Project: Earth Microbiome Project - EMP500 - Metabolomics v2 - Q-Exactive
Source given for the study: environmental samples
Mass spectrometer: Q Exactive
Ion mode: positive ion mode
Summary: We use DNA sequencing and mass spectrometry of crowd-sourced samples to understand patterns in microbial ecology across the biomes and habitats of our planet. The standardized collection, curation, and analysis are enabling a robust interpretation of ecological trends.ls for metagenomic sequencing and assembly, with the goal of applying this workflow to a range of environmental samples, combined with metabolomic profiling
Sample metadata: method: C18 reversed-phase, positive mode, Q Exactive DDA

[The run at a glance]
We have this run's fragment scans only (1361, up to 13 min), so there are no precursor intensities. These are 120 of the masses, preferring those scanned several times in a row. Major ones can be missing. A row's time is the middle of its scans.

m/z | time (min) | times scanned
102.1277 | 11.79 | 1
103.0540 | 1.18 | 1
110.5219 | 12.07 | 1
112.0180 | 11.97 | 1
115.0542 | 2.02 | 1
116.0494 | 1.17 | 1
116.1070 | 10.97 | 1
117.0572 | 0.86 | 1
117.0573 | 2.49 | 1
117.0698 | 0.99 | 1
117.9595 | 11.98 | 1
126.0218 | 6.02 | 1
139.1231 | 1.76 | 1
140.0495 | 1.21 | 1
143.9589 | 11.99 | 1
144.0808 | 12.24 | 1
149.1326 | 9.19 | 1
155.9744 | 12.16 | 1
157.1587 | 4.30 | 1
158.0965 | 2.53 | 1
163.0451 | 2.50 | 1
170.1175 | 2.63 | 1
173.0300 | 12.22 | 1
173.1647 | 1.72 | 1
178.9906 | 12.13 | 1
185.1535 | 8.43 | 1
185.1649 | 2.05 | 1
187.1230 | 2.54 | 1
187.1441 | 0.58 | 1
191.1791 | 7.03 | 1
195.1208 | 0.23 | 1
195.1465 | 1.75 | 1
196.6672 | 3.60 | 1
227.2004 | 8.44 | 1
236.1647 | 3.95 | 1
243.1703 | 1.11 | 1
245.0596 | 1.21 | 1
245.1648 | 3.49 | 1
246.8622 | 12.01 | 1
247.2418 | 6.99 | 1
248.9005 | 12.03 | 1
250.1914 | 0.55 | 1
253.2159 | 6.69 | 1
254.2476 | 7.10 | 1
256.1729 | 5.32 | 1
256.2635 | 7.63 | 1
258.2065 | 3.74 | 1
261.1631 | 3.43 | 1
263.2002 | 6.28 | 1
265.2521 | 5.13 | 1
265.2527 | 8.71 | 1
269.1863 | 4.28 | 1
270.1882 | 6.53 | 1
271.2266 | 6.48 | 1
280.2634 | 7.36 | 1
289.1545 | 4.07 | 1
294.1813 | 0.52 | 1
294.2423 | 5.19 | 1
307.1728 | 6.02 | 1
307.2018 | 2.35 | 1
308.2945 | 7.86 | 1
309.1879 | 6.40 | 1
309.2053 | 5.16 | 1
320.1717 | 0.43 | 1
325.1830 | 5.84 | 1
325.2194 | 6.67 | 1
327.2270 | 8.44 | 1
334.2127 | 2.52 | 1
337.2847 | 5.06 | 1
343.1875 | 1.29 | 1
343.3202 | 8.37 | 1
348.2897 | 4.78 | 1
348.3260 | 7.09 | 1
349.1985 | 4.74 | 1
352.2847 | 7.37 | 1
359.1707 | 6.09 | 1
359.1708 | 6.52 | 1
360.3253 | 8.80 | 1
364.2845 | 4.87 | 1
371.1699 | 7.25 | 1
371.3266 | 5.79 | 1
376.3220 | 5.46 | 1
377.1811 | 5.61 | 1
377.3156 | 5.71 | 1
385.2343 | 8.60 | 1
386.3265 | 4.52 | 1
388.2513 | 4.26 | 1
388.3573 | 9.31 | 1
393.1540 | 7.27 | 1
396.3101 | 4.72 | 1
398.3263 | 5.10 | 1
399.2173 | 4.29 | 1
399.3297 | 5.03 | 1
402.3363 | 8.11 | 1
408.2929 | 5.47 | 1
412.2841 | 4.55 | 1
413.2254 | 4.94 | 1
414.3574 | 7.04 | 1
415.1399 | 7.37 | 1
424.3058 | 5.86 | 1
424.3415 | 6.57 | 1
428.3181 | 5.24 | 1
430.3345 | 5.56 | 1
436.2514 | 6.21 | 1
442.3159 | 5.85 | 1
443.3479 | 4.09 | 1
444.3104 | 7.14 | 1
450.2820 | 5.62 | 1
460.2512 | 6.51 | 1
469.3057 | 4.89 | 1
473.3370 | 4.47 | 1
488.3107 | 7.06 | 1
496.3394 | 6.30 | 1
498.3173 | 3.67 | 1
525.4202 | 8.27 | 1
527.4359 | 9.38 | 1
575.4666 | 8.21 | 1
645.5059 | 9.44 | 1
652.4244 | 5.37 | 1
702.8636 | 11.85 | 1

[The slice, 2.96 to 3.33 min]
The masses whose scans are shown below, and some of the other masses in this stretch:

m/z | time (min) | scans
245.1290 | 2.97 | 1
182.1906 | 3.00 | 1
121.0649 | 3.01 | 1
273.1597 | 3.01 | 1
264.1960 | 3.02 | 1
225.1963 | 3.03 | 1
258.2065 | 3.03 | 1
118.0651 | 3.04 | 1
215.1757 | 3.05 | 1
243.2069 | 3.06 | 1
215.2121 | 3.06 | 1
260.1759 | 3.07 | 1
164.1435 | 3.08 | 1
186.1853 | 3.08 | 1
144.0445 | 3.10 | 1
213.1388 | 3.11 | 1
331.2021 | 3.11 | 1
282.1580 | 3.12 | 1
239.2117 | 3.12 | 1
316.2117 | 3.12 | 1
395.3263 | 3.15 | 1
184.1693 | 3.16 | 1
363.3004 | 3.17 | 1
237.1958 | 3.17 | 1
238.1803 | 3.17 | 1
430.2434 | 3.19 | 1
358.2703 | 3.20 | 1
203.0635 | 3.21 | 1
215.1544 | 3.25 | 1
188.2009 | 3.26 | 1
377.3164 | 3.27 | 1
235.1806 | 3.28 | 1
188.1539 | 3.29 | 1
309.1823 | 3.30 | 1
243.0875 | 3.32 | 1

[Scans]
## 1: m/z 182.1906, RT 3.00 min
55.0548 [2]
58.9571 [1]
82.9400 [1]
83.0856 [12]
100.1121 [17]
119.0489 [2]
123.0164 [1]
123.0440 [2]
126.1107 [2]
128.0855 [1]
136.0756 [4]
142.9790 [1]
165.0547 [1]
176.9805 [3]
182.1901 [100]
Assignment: Composition C12H24N+; not identified further.
Fragment ions: 55.0548: C4H7+; 83.0856: C6H11+ (loss of C6H13N); 100.1121: C6H14N+ (loss of C6H10); 182.1901: C12H24N+ (precursor)

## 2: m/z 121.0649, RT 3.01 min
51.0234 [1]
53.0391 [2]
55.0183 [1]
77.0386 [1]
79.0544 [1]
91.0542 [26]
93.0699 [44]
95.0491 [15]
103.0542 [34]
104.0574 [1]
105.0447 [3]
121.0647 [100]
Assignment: Composition C8H9O+; not identified further.
Fragment ions: 53.0391: C4H5+ (loss of C4H4O); 91.0542: C7H7+ (loss of CH2O); 93.0699: C7H9+ (loss of CO); 95.0491: C6H7O+ (loss of C2H2); 103.0542: C8H7+ (loss of H2O); 121.0647: C8H9O+ (precursor)

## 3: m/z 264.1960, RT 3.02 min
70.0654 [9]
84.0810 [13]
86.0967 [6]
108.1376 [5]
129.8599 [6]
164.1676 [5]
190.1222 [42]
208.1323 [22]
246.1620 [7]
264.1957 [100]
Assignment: Composition C16H26NO2+; not identified further.
Fragment ions: 70.0654: C4H8N+; 84.0810: C5H10N+; 86.0967: C5H12N+; 190.1222: C12H16NO+ (loss of C4H10O); 208.1323: C12H18NO2+ (loss of C4H8); 246.1620: C16H22O2+•; 264.1957: C16H26NO2+ (precursor)

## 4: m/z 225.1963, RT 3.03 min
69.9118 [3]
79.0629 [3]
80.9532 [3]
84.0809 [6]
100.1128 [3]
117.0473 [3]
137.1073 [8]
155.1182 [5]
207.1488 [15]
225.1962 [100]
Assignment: Best ion formula, uncertain: C13H25N2O+.

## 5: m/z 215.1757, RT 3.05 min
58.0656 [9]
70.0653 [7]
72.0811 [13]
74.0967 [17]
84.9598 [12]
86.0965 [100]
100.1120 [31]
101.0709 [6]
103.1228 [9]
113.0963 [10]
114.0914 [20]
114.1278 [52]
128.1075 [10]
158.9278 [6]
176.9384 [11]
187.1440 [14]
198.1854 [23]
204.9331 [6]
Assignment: Neutral losses: C2H4 to 187.1440. Ranked ion formulas (unconfirmed): C11H23N2O2+, score 0.50. If C11H23N2O2+: peaks explained: 187.1440 C9H19N2O2+, 128.1075 C7H14NO+, 114.1278 C7H16N+, 114.0914 C6H12NO+, 113.0963 C7H13O+, 103.1228 C5H15N2+, 101.0709 C4H9N2O+, 100.1120 C6H14N+, 86.0965 C5H12N+, 74.0967 C4H12N+, 72.0811 C4H10N+, 70.0653 C4H8N+, 58.0656 C3H8N+.

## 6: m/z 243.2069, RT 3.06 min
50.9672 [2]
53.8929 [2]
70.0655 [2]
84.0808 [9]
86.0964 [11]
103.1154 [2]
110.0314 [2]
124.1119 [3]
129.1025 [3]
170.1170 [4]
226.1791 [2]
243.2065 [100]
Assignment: Composition C13H27N2O2+; not identified further.
Ranked candidates for C13H26N2O2 [M+H]+: NCCCCCNC(=O)CCCCCCC=O (in silico) (14%); CCCCCC(=O)CC(=O)NCCCCCN (in silico) (3%); something else (83%)
Fragment ions: 70.0655: C4H8N+; 84.0808: C5H10N+; 86.0964: C5H12N+; 124.1119: C8H14N+; 129.1025: C6H13N2O+; 170.1170: C9H16NO2+ (loss of C4H11N); 226.1791: C13H24NO2+ (loss of NH3); 243.2065: C13H27N2O2+ (precursor)

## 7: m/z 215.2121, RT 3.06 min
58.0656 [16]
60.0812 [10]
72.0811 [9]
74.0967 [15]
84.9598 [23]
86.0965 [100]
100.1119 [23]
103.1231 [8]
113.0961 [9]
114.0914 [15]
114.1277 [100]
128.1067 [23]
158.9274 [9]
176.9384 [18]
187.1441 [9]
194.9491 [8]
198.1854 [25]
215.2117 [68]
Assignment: Likely formula C12H26N2O ([M+H]+, ion C12H27N2O+).
Fragment ions: 58.0656: C3H8N+; 60.0812: C3H10N+; 72.0811: C4H10N+; 74.0967: C4H12N+; 86.0965: C5H12N+; 100.1119: C6H14N+; 103.1231: C5H15N2+; 113.0961: C7H13O+; 114.0914: C6H12NO+; 114.1277: C7H16N+; 128.1067: C7H14NO+ (loss of C5H13N); 198.1854: C12H24NO+ (loss of NH3); 215.2117: C12H27N2O+ (precursor)

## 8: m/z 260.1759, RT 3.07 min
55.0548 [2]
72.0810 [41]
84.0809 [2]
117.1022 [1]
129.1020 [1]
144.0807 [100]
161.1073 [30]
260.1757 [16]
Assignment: Likely formula C15H21N3O ([M+H]+, ion C15H22N3O+).
Ranked candidates for C15H21N3O [M+H]+: N-[2-(1H-indol-3-yl)ethyl]-2-(propan-2-ylamino)acetamide, CC(C)NCC(=O)NCCc1c[nH]c2ccccc12 (7%); 1-tert-butyl-3-[2-(1H-indol-3-yl)ethyl]urea, CC(C)(C)NC(=O)NCCc1c[nH]c2ccccc12 (3%); 2-amino-N-[2-(1H-indol-3-yl)ethyl]-3-methylbutanamide, CC(C)C(N)C(=O)NCCc1c[nH]c2ccccc12 (in silico) (3%); something else (87%)
Fragment ions: 72.0810: C4H10N+; 144.0807: C10H10N+; 161.1073: C10H13N2+ (loss of C5H9NO); 260.1757: C15H22N3O+ (precursor)

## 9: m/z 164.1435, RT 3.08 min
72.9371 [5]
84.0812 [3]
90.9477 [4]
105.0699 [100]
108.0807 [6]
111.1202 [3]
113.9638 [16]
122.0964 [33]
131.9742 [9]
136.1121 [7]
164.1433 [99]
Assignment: Likely formula C11H17N ([M+H]+, ion C11H18N+).
Ranked candidates for C11H17N [M+H]+: N-(2-phenylethyl)propan-2-amine, CC(C)NCCc1ccccc1 (20%); something else (80%)
Fragment ions: 105.0699: C8H9+ (loss of C3H9N); 108.0807: C7H10N+ (loss of C4H8); 122.0964: C8H12N+ (loss of C3H6); 136.1121: C9H14N+ (loss of C2H4); 164.1433: C11H18N+ (precursor)

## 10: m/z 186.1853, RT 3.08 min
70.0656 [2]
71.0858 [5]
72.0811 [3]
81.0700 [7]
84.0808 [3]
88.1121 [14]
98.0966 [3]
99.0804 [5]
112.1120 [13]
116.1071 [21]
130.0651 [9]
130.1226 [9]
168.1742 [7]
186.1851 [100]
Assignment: Likely formula C11H23NO ([M+H]+, ion C11H24NO+).
Fragment ions: 70.0656: C4H8N+; 71.0858: C5H11+; 72.0811: C4H10N+; 81.0700: C6H9+; 84.0808: C5H10N+; 88.1121: C5H14N+ (loss of C6H10O); 98.0966: C6H12N+ (loss of C5H12O); 99.0804: C6H11O+ (loss of C5H13N); 112.1120: C7H14N+ (loss of C4H10O); 116.1071: C6H14NO+ (loss of C5H10); 130.1226: C7H16NO+ (loss of C4H8); 168.1742: C11H22N+ (loss of H2O); 186.1851: C11H24NO+ (precursor)

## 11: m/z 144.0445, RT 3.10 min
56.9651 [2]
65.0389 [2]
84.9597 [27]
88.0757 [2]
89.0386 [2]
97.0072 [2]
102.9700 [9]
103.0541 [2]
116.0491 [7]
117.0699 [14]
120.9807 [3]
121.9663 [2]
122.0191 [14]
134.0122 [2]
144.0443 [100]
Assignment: Composition C9H6NO+; not identified further.

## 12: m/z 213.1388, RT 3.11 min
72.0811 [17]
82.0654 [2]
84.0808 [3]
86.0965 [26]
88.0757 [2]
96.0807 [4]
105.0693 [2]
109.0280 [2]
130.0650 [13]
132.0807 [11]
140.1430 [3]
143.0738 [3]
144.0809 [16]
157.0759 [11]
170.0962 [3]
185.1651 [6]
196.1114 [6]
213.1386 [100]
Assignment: Composition C14H17N2+; not identified further.
Fragment ions: 72.0811: C4H10N+; 82.0654: C5H8N+; 84.0808: C5H10N+; 86.0965: C5H12N+; 96.0807: C6H10N+; 105.0693: C8H9+; 130.0650: C9H8N+ (loss of C5H9N); 132.0807: C9H10N+ (loss of C5H7N); 143.0738: C10H9N+•; 144.0809: C10H10N+ (loss of C4H7N); 157.0759: C10H9N2+ (loss of C4H8); 170.0962: C12H12N+ (loss of C2H5N); 196.1114: C14H14N+ (loss of NH3); 213.1386: C14H17N2+ (precursor)

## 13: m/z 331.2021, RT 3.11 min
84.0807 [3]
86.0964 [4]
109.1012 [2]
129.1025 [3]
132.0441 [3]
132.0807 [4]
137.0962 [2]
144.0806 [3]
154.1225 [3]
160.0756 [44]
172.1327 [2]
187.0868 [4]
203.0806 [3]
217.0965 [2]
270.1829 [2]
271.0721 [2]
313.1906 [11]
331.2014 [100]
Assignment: Best ion formula, uncertain: C19H27N2O3+.
Fragment ions: 84.0807: C5H10N+; 86.0964: C5H12N+; 109.1012: C8H13+; 129.1025: C6H13N2O+; 132.0441: C8H6NO+; 132.0807: C9H10N+; 137.0962: C9H13O+; 144.0806: C10H10N+; 154.1225: C9H16NO+; 160.0756: C10H10NO+; 172.1327: C9H18NO2+; 187.0868: C11H11N2O+; 203.0806: C11H11N2O2+; 217.0965: C12H13N2O2+; 313.1906: C19H25N2O2+ (loss of H2O); 331.2014: C19H27N2O3+ (precursor)

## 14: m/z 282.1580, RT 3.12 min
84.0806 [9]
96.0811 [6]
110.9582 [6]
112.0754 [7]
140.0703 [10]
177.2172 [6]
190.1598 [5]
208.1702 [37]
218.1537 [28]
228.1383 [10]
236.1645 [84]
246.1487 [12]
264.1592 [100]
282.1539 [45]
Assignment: Elutes with scan 8, and together they fit one molecule, C15H21N3O, as [M+H]+ there and [M+Na]+ here. The ion is then C15H21N3NaO+.

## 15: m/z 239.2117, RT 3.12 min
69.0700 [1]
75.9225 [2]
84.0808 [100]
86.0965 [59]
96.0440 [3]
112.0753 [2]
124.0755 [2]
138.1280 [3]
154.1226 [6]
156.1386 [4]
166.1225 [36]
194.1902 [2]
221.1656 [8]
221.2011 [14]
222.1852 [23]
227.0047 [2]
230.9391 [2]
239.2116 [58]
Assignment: Composition C14H27N2O+; not identified further.
Fragment ions: 84.0808: C5H10N+; 86.0965: C5H12N+; 154.1226: C9H16NO+ (loss of C5H11N); 166.1225: C10H16NO+ (loss of C4H11N); 221.2011: C14H25N2+ (loss of H2O); 222.1852: C14H24NO+ (loss of NH3); 239.2116: C14H27N2O+ (precursor)

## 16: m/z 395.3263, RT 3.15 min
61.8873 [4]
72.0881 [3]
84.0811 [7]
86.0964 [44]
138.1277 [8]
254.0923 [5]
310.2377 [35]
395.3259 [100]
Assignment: Composition C23H43N2O3+; not identified further.
Fragment ions: 84.0811: C5H10N+; 86.0964: C5H12N+; 138.1277: C9H16N+; 310.2377: C18H32NO3+ (loss of C5H11N); 395.3259: C23H43N2O3+ (precursor)

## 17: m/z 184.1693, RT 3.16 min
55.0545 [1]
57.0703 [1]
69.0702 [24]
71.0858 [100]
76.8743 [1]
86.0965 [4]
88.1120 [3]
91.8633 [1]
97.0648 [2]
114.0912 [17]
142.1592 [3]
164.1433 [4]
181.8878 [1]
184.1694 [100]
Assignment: Composition C11H22NO+; not identified further.
Ranked candidates for C11H21NO [M+H]+: C=CCCCC(=O)NCCCCC (in silico) (7%); C=CCCCC(=O)NCC(C)CC (in silico) (5%); something else (88%)
Fragment ions: 69.0702: C5H9+; 71.0858: C5H11+; 86.0965: C5H12N+ (loss of C6H10O); 114.0912: C6H12NO+ (loss of C5H10); 184.1694: C11H22NO+ (precursor)

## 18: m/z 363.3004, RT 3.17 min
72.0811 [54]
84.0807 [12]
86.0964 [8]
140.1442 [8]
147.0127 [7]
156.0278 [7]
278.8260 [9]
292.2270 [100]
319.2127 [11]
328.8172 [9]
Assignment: Composition C22H39N2O2+; not identified further.
Fragment ions: 72.0811: C4H10N+; 84.0807: C5H10N+; 86.0964: C5H12N+; 140.1442: C9H18N+; 292.2270: C18H30NO2+ (loss of C4H9N)

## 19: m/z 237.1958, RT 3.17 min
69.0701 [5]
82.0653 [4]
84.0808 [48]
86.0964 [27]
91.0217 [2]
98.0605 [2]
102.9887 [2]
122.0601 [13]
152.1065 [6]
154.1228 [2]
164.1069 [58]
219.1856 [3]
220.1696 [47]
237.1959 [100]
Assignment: Likely formula C14H24N2O ([M+H]+, ion C14H25N2O+).
Fragment ions: 69.0701: C5H9+; 82.0653: C5H8N+; 84.0808: C5H10N+; 86.0964: C5H12N+; 122.0601: C7H8NO+; 152.1065: C9H14NO+ (loss of C5H11N); 154.1228: C9H16NO+ (loss of C5H9N); 164.1069: C10H14NO+ (loss of C4H11N); 219.1856: C14H23N2+ (loss of H2O); 220.1696: C14H22NO+ (loss of NH3); 237.1959: C14H25N2O+ (precursor)

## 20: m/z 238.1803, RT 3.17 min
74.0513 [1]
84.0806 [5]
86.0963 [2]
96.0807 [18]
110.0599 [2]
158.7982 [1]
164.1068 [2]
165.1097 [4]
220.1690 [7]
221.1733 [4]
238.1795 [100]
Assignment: Composition C14H24NO2+; not identified further.
Fragment ions: 84.0806: C5H10N+; 86.0963: C5H12N+; 96.0807: C6H10N+; 110.0599: C6H8NO+; 164.1068: C10H14NO+ (loss of C4H10O); 220.1690: C14H22NO+ (loss of H2O); 238.1795: C14H24NO2+ (precursor)

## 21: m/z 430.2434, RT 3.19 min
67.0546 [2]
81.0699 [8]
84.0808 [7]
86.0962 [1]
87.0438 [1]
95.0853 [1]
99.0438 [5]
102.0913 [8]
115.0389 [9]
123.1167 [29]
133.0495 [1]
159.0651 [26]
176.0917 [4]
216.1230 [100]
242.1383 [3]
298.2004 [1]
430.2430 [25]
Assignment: Composition C21H36NO8+; not identified further. Class: Carboxylic acids and derivatives.
Fragment ions: 81.0699: C6H9+; 84.0808: C5H10N+; 99.0438: C5H7O2+; 102.0913: C5H12NO+; 115.0389: C5H7O3+; 123.1167: C9H15+; 159.0651: C7H11O4+; 176.0917: C7H14NO4+; 216.1230: C10H18NO4+; 430.2430: C21H36NO8+ (precursor)

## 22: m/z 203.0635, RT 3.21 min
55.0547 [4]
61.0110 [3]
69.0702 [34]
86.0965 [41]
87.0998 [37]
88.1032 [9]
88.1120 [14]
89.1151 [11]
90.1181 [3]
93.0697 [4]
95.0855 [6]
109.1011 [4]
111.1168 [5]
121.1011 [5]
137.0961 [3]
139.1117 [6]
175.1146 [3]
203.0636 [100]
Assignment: Best ion formula, uncertain: C11H11N2S+. A better scan would help confirm this.

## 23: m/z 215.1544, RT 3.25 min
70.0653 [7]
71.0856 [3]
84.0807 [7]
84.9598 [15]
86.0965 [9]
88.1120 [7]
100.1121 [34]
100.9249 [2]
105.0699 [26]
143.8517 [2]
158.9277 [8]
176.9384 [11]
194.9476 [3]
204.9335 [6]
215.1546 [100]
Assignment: Likely formula C14H18N2 ([M+H]+, ion C14H19N2+).
Fragment ions: 70.0653: C4H8N+; 71.0856: C5H11+; 84.0807: C5H10N+; 86.0965: C5H12N+; 88.1120: C5H14N+; 100.1121: C6H14N+; 105.0699: C8H9+; 215.1546: C14H19N2+ (precursor)

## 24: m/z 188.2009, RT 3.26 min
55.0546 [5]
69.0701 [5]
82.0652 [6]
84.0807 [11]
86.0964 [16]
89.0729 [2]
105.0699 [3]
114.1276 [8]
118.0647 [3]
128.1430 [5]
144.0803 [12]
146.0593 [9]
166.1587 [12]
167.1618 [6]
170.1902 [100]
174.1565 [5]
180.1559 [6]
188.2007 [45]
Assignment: Likely formula C11H25NO ([M+H]+, ion C11H26NO+).
Fragment ions: 55.0546: C4H7+; 69.0701: C5H9+; 84.0807: C5H10N+; 86.0964: C5H12N+; 114.1276: C7H16N+ (loss of C4H10O); 128.1430: C8H18N+ (loss of C3H8O); 170.1902: C11H24N+ (loss of H2O); 188.2007: C11H26NO+ (precursor)

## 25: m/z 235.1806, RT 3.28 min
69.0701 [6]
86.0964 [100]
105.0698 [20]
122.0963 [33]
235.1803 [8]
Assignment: Likely formula C14H22N2O ([M+H]+, ion C14H23N2O+). Class: Carboxylic acids and derivatives.
Fragment ions: 69.0701: C5H9+; 86.0964: C5H12N+; 105.0698: C8H9+; 122.0963: C8H12N+; 235.1803: C14H23N2O+ (precursor)

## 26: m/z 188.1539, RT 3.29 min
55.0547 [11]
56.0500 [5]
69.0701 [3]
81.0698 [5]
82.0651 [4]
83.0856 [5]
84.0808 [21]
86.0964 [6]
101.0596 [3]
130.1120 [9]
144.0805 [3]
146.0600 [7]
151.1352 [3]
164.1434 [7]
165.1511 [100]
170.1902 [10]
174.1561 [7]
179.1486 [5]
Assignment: Unknown.

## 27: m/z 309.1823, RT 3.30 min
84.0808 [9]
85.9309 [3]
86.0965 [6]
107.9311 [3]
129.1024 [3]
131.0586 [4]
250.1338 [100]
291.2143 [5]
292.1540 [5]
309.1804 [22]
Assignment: Likely formula C17H20N6 ([M+H]+, ion C17H21N6+).
Fragment ions: 84.0808: C5H10N+; 86.0965: C5H12N+; 250.1338: C16H16N3+ (loss of CH5N3); 309.1804: C17H21N6+ (precursor)

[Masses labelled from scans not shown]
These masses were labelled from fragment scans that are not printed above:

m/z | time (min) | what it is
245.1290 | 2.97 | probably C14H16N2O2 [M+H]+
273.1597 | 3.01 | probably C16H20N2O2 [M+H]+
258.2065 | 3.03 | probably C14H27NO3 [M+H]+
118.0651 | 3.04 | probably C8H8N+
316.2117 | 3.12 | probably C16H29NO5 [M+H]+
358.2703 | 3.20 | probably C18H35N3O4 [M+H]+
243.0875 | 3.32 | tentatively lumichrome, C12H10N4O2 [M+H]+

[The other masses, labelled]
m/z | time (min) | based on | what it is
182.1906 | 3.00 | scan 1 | C12H24N+
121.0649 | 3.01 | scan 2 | C8H9O+
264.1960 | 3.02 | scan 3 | C16H26NO2+
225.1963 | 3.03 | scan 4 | tentatively C13H25N2O+
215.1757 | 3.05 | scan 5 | unassigned
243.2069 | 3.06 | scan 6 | C13H27N2O2+
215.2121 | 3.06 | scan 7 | probably C12H26N2O [M+H]+
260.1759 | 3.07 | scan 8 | probably C15H21N3O [M+H]+
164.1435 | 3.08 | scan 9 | probably C11H17N [M+H]+
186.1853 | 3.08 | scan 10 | probably C11H23NO [M+H]+
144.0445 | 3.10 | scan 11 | probably C9H6NO+
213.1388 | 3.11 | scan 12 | C14H17N2+
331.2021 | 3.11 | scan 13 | tentatively C19H27N2O3+
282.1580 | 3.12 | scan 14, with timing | probably [M+Na]+ of the molecule that gives 260.1759 (C15H21N3O)
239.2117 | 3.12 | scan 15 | C14H27N2O+
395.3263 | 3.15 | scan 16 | C23H43N2O3+
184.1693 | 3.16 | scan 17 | C11H22NO+
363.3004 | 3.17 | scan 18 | C22H39N2O2+
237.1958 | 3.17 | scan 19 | probably C14H24N2O [M+H]+
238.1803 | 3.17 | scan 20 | C14H24NO2+
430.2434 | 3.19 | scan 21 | C21H36NO8+
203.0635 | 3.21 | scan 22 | tentatively C11H11N2S+
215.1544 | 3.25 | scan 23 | probably C14H18N2 [M+H]+
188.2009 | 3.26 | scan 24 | probably C11H25NO [M+H]+
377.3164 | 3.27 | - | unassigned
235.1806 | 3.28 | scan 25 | probably C14H22N2O [M+H]+
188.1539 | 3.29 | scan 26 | unassigned
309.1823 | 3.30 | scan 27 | probably C17H20N6 [M+H]+

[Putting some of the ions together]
- At 3.07 min, 2 masses probably come from one molecule, C15H21N3O: 260.1759 [M+H]+ and 282.1580 [M+Na]+.